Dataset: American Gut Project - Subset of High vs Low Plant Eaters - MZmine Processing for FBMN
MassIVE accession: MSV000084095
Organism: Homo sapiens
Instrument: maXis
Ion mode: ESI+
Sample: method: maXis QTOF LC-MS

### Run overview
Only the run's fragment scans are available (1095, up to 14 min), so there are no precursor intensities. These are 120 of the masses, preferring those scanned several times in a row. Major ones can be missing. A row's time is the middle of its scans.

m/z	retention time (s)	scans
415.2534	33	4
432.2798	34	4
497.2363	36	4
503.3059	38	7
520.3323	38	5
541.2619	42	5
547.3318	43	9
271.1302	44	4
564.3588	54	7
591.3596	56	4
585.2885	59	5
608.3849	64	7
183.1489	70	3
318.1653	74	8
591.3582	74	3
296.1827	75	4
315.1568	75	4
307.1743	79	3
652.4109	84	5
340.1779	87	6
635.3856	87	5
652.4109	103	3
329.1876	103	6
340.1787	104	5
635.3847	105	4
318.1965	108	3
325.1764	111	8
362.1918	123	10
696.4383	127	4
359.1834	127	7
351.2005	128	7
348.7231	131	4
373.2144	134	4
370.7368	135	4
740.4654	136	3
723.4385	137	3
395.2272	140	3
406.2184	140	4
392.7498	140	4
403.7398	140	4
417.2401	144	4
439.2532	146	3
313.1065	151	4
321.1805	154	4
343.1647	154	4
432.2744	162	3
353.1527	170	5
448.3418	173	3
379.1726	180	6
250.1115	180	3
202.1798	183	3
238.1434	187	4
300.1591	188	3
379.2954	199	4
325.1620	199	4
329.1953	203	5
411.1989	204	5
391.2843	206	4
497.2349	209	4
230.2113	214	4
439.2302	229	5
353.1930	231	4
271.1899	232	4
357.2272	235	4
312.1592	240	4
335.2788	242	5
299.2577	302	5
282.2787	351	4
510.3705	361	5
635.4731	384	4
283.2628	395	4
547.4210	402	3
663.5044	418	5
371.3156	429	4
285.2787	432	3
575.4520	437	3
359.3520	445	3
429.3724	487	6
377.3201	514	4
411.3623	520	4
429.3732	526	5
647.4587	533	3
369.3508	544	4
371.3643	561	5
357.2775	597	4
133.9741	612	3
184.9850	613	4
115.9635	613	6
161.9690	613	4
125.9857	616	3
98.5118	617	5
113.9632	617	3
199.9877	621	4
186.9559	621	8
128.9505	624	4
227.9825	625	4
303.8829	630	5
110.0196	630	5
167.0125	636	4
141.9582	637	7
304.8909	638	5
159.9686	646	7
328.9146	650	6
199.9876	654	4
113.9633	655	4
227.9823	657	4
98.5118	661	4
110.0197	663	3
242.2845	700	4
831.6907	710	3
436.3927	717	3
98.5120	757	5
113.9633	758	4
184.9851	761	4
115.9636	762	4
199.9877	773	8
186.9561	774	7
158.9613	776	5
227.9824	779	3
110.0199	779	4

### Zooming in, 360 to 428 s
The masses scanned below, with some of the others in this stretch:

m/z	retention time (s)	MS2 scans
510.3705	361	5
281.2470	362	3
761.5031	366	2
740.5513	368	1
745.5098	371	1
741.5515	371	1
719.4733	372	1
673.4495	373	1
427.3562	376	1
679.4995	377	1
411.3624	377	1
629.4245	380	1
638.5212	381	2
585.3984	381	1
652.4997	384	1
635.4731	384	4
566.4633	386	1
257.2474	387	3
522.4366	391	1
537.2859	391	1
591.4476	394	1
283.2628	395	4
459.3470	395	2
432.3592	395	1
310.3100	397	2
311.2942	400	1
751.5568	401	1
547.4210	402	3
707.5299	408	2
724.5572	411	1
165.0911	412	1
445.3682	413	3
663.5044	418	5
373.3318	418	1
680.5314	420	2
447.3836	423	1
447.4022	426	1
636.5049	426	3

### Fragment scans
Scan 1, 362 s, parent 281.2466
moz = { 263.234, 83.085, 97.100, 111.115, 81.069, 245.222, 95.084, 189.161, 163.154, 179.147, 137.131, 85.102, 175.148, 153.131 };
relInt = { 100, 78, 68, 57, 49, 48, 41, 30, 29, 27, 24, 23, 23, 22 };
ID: Composition C18H33O2+; not identified further. This scan alone may not settle the call.

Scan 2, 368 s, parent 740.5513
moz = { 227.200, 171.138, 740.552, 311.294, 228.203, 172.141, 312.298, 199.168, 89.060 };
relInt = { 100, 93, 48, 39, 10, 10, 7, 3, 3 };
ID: Likely CCCCCCCCCCCC(=O)OCCOCCOCCOCCOCCOCCOCCOCCOCCOC(=O)CCCCCCC or a close isomer (C38H74O12, [M+NH4]+).
Annotated peaks: 171.138 C10H19O2+ | 227.200 C14H27O2+ | 311.294 C20H39O2+ | 740.552 C38H78NO12+ precursor

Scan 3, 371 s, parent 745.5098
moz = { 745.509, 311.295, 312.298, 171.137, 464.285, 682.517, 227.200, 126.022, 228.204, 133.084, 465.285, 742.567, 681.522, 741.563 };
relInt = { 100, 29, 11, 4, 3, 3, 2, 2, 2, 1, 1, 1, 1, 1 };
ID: Tentative composition C38H74NaO12+. This ion alone may not settle the call.

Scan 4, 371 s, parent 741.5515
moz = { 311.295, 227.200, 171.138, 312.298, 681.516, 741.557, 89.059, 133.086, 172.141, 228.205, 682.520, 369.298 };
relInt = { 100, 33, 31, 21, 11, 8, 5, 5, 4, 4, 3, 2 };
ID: Tentative composition C38H78NO12+. The selected precursor is its M+1 isotope peak.

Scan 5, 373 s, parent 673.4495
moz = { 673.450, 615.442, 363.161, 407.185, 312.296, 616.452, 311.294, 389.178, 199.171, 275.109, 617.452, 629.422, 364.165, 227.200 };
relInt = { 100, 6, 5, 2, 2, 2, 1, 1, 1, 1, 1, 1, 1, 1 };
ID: Likely CCCCCCCCCCCCCCCCCC(=O)OCCOCCOCCOCCOCCOCCOCCOCC(=O)O or a close isomer (C34H66O11, [M+Na]+).
Annotated peaks: 227.200 C14H27O2+ | 275.109 C10H20NaO7+ | 311.294 C20H39O2+ | 363.161 C14H28NaO9+ | 615.442 C32H64NaO9+ (loss of C2H2O2) | 673.450 C34H66NaO11+ precursor

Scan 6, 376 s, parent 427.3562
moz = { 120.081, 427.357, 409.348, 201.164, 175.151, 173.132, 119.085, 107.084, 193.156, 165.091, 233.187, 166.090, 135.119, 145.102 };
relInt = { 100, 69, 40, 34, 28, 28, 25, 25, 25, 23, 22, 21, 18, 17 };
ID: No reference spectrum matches. No confident formula. By mass alone: 173.132 C13H17+, 165.091 C10H13O2+, 120.081 C8H10N+, 119.085 C9H11+. Often a marker: 120.081 (phenylalanine immonium); isomers are possible.

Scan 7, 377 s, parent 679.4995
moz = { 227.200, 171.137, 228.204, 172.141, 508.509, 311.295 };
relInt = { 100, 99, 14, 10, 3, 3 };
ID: Likely CCCCCCCCCCCC(=O)OCCOCCOCCOCCOCCOCCOCCOCCOC(=O)CCCCCCC or a close isomer (C36H70O11, [M+H]+).
Annotated peaks: 171.137 C10H19O2+ | 227.200 C14H27O2+

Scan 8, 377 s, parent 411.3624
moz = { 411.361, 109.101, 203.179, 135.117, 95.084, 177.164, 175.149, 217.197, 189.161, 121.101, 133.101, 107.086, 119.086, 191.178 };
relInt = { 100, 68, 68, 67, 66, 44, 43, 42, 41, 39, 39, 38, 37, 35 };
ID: Composition C29H47O+; not identified further. Likely class: Prenol lipids.
Annotated peaks: 107.086 C8H11+ | 109.101 C8H13+ | 119.086 C9H11+ | 121.101 C9H13+ | 133.101 C10H13+ | 135.117 C10H15+ | 177.164 C13H21+ | 191.178 C14H23+ | 203.179 C15H23+ | 411.361 C29H47O+ precursor

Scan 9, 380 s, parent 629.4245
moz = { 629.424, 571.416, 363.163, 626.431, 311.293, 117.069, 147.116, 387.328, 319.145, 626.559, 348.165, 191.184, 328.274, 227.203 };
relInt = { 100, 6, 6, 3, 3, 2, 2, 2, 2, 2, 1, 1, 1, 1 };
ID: Composition C32H62NaO10+; not identified further. This scan alone may not settle the call.

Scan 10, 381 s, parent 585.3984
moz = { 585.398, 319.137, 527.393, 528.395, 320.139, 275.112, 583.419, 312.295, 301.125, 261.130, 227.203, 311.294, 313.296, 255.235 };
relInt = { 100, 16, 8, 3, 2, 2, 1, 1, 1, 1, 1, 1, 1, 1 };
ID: Likely CCCCCCCCCCCCCCCCCC(=O)OCCOCCOCCOCCOCCOCC(=O)O or a close isomer (C30H58O9, [M+Na]+). Likely class: Carboxylic acids and derivatives.
Annotated peaks: 261.130 C10H22NaO6+ | 275.112 C12H19O7+ | 301.125 C12H22NaO7+ | 311.294 C20H39O2+ | 319.137 C14H23O8+ | 527.393 C30H55O7+ | 585.398 C30H58NaO9+ precursor

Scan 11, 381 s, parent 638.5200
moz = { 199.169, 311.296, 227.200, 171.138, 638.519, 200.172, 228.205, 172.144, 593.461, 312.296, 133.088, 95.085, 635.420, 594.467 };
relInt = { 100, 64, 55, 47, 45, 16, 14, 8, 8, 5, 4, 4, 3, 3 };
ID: Likely CCCCCCCCCCCCCCCCCC(=O)OCCOCCOCCOCCOCCOCCOCCOCC or a close isomer (C34H68O9, [M+NH4]+).
Annotated peaks: 171.138 C10H19O2+ | 199.169 C12H23O2+ | 227.200 C14H27O2+ | 593.461 C32H65O9+ (loss of C2H7N) | 638.519 C34H72NO9+ precursor

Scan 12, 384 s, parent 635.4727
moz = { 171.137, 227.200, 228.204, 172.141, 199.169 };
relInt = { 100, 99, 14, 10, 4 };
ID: [M+H]+ of C34H66O10; a weak lead is CCCCCCCCCCCC(=O)OCCOCCOCCOCCOCCOCCOCCOC(=O)CCCCCCC or something close to it.
Annotated peaks: 171.137 C10H19O2+ | 227.200 C14H27O2+

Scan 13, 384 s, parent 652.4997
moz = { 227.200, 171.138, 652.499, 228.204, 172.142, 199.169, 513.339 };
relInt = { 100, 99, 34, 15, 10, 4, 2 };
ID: Comes out with scan 12, and together they fit one molecule, C34H66O10, as [M+H]+ there and [M+NH4]+ here. [M+NH4]+ of C34H66O10; a weak lead is CCCCCCCCCCCC(=O)OCCOCCOCCOCCOCCOCCOCCOC(=O)CCCCCCC or something close to it. Likely class: Fatty Acyls.
Annotated peaks: 171.138 C10H19O2+ | 227.200 C14H27O2+ | 652.499 C34H70NO10+ precursor

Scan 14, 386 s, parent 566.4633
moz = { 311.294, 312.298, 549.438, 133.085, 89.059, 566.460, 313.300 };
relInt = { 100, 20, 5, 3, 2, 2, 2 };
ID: Likely CCCCCCCCCCCCCCCCCC(=O)OCCOCCOCCOCCOCCOCCO or a close isomer (C30H60O8, [M+NH4]+). Likely class: Fatty Acyls.
Annotated peaks: 311.294 C20H39O2+ | 566.460 C30H64NO8+ precursor

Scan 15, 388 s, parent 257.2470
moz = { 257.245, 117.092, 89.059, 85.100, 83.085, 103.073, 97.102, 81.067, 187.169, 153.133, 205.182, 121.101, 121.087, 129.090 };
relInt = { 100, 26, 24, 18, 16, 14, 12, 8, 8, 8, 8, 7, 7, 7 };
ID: Composition C16H33O2+; not identified further.

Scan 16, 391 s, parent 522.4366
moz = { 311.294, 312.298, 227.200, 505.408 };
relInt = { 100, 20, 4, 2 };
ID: Composition C28H60NO7+; not identified further. Some main peaks are unassigned, so the spectrum may be mixed.

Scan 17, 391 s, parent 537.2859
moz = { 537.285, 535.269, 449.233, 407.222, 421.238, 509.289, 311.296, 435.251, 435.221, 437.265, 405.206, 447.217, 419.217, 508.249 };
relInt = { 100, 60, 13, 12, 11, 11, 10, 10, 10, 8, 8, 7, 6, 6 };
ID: C33H37N4O3+; most likely C33H36N4O3 as [M+H]+. No structure assigned.

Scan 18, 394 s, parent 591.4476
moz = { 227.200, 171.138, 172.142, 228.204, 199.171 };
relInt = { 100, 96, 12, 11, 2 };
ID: Likely CCCCCCCCCCCC(=O)OCCOCCOCCOCCOCCOCCOC(=O)CCCCCCC or a close isomer (C32H62O9, [M+H]+).
Annotated peaks: 171.138 C10H19O2+ | 227.200 C14H27O2+

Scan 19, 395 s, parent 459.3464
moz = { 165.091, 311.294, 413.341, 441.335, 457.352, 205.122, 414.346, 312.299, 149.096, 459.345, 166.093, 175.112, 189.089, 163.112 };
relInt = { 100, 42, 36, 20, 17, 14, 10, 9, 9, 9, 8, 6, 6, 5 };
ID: Composition C29H47O4+; not identified further. Likely class: Prenol lipids.
Annotated peaks: 149.096 C10H13O+ | 163.112 C11H15O+ | 165.091 C10H13O2+ | 175.112 C12H15O+ | 205.122 C13H17O2+ | 311.294 C20H39O2+ | 413.341 C28H45O2+ (loss of CH2O2) | 441.335 C29H45O3+ (loss of H2O) | 459.345 C29H47O4+ precursor

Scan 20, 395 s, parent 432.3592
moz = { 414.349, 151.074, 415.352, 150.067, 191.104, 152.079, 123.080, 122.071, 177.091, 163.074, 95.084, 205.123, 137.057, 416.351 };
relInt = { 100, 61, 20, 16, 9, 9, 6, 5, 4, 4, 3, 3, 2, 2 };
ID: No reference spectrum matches. Candidate ion formulas, none certain: C24H51NO3P+ 0.22.

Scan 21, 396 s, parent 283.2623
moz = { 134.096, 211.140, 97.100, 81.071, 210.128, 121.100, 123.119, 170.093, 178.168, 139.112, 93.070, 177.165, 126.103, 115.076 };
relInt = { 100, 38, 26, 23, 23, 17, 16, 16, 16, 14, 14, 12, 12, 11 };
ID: Tentative composition C18H35O2+.

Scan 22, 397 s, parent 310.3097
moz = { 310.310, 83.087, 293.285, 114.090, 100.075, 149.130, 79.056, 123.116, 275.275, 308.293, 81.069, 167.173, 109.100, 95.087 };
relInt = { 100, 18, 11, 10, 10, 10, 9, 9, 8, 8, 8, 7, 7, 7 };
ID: Tentative composition C20H40NO+.

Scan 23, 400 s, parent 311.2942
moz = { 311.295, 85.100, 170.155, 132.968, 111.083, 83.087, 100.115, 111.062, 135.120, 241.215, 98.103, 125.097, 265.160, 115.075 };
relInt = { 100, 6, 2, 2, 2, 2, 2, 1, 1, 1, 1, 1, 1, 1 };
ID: C20H39O2+; most likely C20H38O2 as [M+H]+. No structure assigned.

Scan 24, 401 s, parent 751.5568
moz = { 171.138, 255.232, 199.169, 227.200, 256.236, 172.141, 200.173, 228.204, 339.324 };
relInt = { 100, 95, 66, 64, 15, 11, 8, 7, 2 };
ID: Tentative composition C40H79O12+.
Candidates for C40H78O12 [M+H]+, with the chance of each: CCCCCCCCCCCCCC(=O)OCCOCCOCCOCCOCCOCCOCCOCCOCCOC(=O)CCCCCCC (in silico) (0.23) | something else (0.77)
Annotated peaks: 171.138 C10H19O2+ | 199.169 C12H23O2+ | 227.200 C14H27O2+ | 255.232 C16H31O2+

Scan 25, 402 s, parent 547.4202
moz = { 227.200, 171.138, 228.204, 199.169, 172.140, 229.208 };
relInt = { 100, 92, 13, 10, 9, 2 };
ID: [M+H]+ of C30H58O8; a weak lead is CCCCCCCCCCCC(=O)OCCOCCOCCOCCOCCOC(=O)CCCCCCC or something close to it. Likely class: Glycerolipids.
Annotated peaks: 171.138 C10H19O2+ | 199.169 C12H23O2+ | 227.200 C14H27O2+

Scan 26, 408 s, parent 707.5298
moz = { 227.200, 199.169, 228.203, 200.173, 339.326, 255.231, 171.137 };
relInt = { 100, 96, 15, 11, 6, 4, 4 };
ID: Likely CCCCCCCCCCCC(=O)OCCOCCOCCOCCOCCOCCOCCOCCOC(=O)CCCCCCCCC or a close isomer (C38H74O11, [M+H]+). Likely class: Glycerolipids.
Annotated peaks: 199.169 C12H23O2+ | 227.200 C14H27O2+ | 255.231 C16H31O2+

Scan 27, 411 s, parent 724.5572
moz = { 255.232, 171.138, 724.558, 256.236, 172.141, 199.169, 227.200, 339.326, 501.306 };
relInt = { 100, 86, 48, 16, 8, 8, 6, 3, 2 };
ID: Comes out with scan 26, and together they fit one molecule, C38H74O11, as [M+H]+ there and [M+NH4]+ here. The ion is then C38H78NO11+.
Candidates for C38H74O11 [M+NH4]+, with the chance of each: CCCCCCCCCCCCCC(=O)OCCOCCOCCOCCOCCOCCOCCOCCOC(=O)CCCCCCC (in silico) (0.18) | CCCCCCCCCCCC(=O)OCCOCCOCCOCCOCCOCCOCCOCCOC(=O)CCCCCCCCC (0.04) | something else (0.78)
Annotated peaks: 171.138 C10H19O2+ | 199.169 C12H23O2+ | 227.200 C14H27O2+ | 255.232 C16H31O2+ | 724.558 C38H78NO11+ precursor

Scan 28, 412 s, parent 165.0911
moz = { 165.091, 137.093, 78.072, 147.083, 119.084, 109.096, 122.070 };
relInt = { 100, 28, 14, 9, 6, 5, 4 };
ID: Composition C10H13O2+; not identified further. This scan alone may not settle the call.

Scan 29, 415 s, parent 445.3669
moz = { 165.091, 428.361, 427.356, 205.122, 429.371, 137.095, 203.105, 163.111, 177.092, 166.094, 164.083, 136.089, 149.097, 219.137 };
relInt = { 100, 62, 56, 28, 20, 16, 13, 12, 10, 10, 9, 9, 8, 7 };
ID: C29H49O3+; most likely C29H48O3 as [M+H]+. No structure assigned. Likely class: Prenol lipids.
Candidates for C29H48O3 [M+H]+, with the chance of each: Cc1c(C)c2c(c(C)c1O)CC(=O)C(C)(CCCC(C)CCCC(C)CCCC(C)C)O2 (0.04) | Cc1c(C)c2c(c(C)c1O)CCC(C)(CCCC(C)CCCC(C)CCCC(C)C=O)O2 (in silico) (0.03) | Cc1c(C)c2c(c(C)c1O)CCC(C)(CCCC(C)CCCC(C)CCCC1(C)CO1)O2 (in silico) (0.03) | something else (0.90)
Annotated peaks: 137.095 C9H13O+ | 163.111 C11H15O+ | 165.091 C10H13O2+ | 205.122 C13H17O2+ | 219.137 C14H19O2+ | 427.356 C29H47O2+ (loss of H2O)

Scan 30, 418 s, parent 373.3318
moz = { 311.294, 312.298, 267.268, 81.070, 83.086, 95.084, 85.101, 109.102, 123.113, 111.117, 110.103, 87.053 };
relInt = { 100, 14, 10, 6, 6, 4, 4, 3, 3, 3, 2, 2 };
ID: Likely 2-(2-hydroxyethoxy)ethyl octadecanoate, CCCCCCCCCCCCCCCCCC(=O)OCCOCCO or a close isomer (C22H44O4, [M+H]+). Likely class: Fatty Acyls.
Annotated peaks: 81.070 C6H9+ | 83.086 C6H11+ | 267.268 C18H35O+ | 311.294 C20H39O2+ (loss of C2H6O2)

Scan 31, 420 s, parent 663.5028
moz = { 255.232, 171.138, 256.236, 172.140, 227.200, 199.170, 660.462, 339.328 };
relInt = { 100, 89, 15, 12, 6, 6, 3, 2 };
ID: Composition C36H71O10+; not identified further. This ion alone may not settle the call.

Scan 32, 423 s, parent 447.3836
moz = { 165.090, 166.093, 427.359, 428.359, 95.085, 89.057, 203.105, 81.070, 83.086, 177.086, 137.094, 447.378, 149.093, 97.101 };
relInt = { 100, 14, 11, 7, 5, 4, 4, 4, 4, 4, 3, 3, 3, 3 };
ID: Tentative composition C29H51O3+. This ion alone may not settle the call.
Annotated peaks: 95.085 C7H11+ | 165.090 C10H13O2+ | 447.378 C29H51O3+ precursor

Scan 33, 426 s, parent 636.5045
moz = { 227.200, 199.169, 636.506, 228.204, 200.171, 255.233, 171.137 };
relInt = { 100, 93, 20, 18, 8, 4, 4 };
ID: Likely CCCCCCCCCCCC(=O)OCCOCCOCCOCCOCCOCCOC(=O)CCCCCCCCC or a close isomer (C34H66O9, [M+NH4]+).
Annotated peaks: 199.169 C12H23O2+ | 227.200 C14H27O2+ | 636.506 C34H70NO9+ precursor

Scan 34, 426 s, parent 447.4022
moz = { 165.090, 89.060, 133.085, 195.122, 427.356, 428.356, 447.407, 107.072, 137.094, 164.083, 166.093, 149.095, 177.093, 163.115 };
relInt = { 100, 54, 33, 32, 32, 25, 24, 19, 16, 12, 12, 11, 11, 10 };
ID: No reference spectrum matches. No confident formula. By mass alone: 89.060 C4H9O2+. Often a marker: 89.060 (polyethylene glycol unit); isomers are possible.

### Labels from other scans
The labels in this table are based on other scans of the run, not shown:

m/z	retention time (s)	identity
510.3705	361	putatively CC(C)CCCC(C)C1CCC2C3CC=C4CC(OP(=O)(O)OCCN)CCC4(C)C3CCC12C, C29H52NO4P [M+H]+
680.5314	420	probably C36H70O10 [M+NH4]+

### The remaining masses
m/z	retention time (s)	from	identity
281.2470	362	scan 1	probably C18H33O2+
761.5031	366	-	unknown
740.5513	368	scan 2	likely CCCCCCCCCCCC(=O)OCCOCCOCCOCCOCCOCCOCCOCCOCCOC(=O)CCCCCCC or an isomer, C38H74O12 [M+NH4]+, usually a lab contaminant
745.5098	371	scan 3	tentatively C38H74NaO12+
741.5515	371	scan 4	perhaps an isotope peak of C38H78NO12+
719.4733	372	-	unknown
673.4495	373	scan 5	likely CCCCCCCCCCCCCCCCCC(=O)OCCOCCOCCOCCOCCOCCOCCOCC(=O)O or an isomer, C34H66O11 [M+Na]+, usually a lab contaminant
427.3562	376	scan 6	unknown
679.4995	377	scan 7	likely CCCCCCCCCCCC(=O)OCCOCCOCCOCCOCCOCCOCCOCCOC(=O)CCCCCCC or an isomer, C36H70O11 [M+H]+, usually a lab contaminant
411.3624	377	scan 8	C29H47O+
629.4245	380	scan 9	probably C32H62NaO10+
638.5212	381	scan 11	likely CCCCCCCCCCCCCCCCCC(=O)OCCOCCOCCOCCOCCOCCOCCOCC or an isomer, C34H68O9 [M+NH4]+, usually a lab contaminant
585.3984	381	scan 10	likely CCCCCCCCCCCCCCCCCC(=O)OCCOCCOCCOCCOCCOCC(=O)O or an isomer, C30H58O9 [M+Na]+, usually a lab contaminant
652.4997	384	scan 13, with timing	probably [M+NH4]+ of the molecule that gives 635.4731 (C34H66O10), usually a lab contaminant
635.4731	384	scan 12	tentatively CCCCCCCCCCCC(=O)OCCOCCOCCOCCOCCOCCOCCOC(=O)CCCCCCC or an isomer, C34H66O10 [M+H]+, usually a lab contaminant
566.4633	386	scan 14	likely CCCCCCCCCCCCCCCCCC(=O)OCCOCCOCCOCCOCCOCCO or an isomer, C30H60O8 [M+NH4]+, usually a lab contaminant
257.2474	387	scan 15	probably C16H33O2+
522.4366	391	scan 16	probably C28H60NO7+ (the spectrum may be mixed)
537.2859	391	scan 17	probably C33H36N4O3 [M+H]+
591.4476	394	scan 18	likely CCCCCCCCCCCC(=O)OCCOCCOCCOCCOCCOCCOC(=O)CCCCCCC or an isomer, C32H62O9 [M+H]+, usually a lab contaminant
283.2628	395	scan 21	tentatively C18H35O2+
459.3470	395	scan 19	C29H47O4+
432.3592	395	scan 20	unknown
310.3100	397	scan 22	tentatively C20H40NO+
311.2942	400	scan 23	probably C20H38O2 [M+H]+
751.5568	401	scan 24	tentatively C40H79O12+
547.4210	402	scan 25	tentatively CCCCCCCCCCCC(=O)OCCOCCOCCOCCOCCOC(=O)CCCCCCC or an isomer, C30H58O8 [M+H]+, usually a lab contaminant
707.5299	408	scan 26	likely CCCCCCCCCCCC(=O)OCCOCCOCCOCCOCCOCCOCCOCCOC(=O)CCCCCCCCC or an isomer, C38H74O11 [M+H]+, usually a lab contaminant
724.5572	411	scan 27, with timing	probably [M+NH4]+ of the molecule that gives 707.5299 (C38H74O11), usually a lab contaminant
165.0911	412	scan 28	probably C10H13O2+
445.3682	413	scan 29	probably C29H48O3 [M+H]+
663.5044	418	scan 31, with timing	probably [M+H]+ of the molecule that gives 680.5314 (C36H70O10)
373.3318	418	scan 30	likely 2-(2-hydroxyethoxy)ethyl octadecanoate or an isomer, C22H44O4 [M+H]+, usually a lab contaminant
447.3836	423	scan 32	tentatively C29H51O3+
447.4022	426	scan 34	unknown
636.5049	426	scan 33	likely CCCCCCCCCCCC(=O)OCCOCCOCCOCCOCCOCCOC(=O)CCCCCCCCC or an isomer, C34H66O9 [M+NH4]+, usually a lab contaminant

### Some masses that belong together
- At 384 s, 2 masses probably come from one molecule, tentatively CCCCCCCCCCCC(=O)OCCOCCOCCOCCOCCOCCOCCOC(=O)CCCCCCC or an isomer (C34H66O10), usually a lab contaminant: 635.4731 [M+H]+ and 652.4997 [M+NH4]+.
- At 408 s, 2 masses probably come from one molecule, likely CCCCCCCCCCCC(=O)OCCOCCOCCOCCOCCOCCOCCOCCOC(=O)CCCCCCCCC or an isomer (C38H74O11), usually a lab contaminant: 707.5299 [M+H]+ and 724.5572 [M+NH4]+.
- At 420 s, 2 masses probably come from one molecule, C36H70O10: 680.5314 [M+NH4]+ and 663.5044 [M+H]+.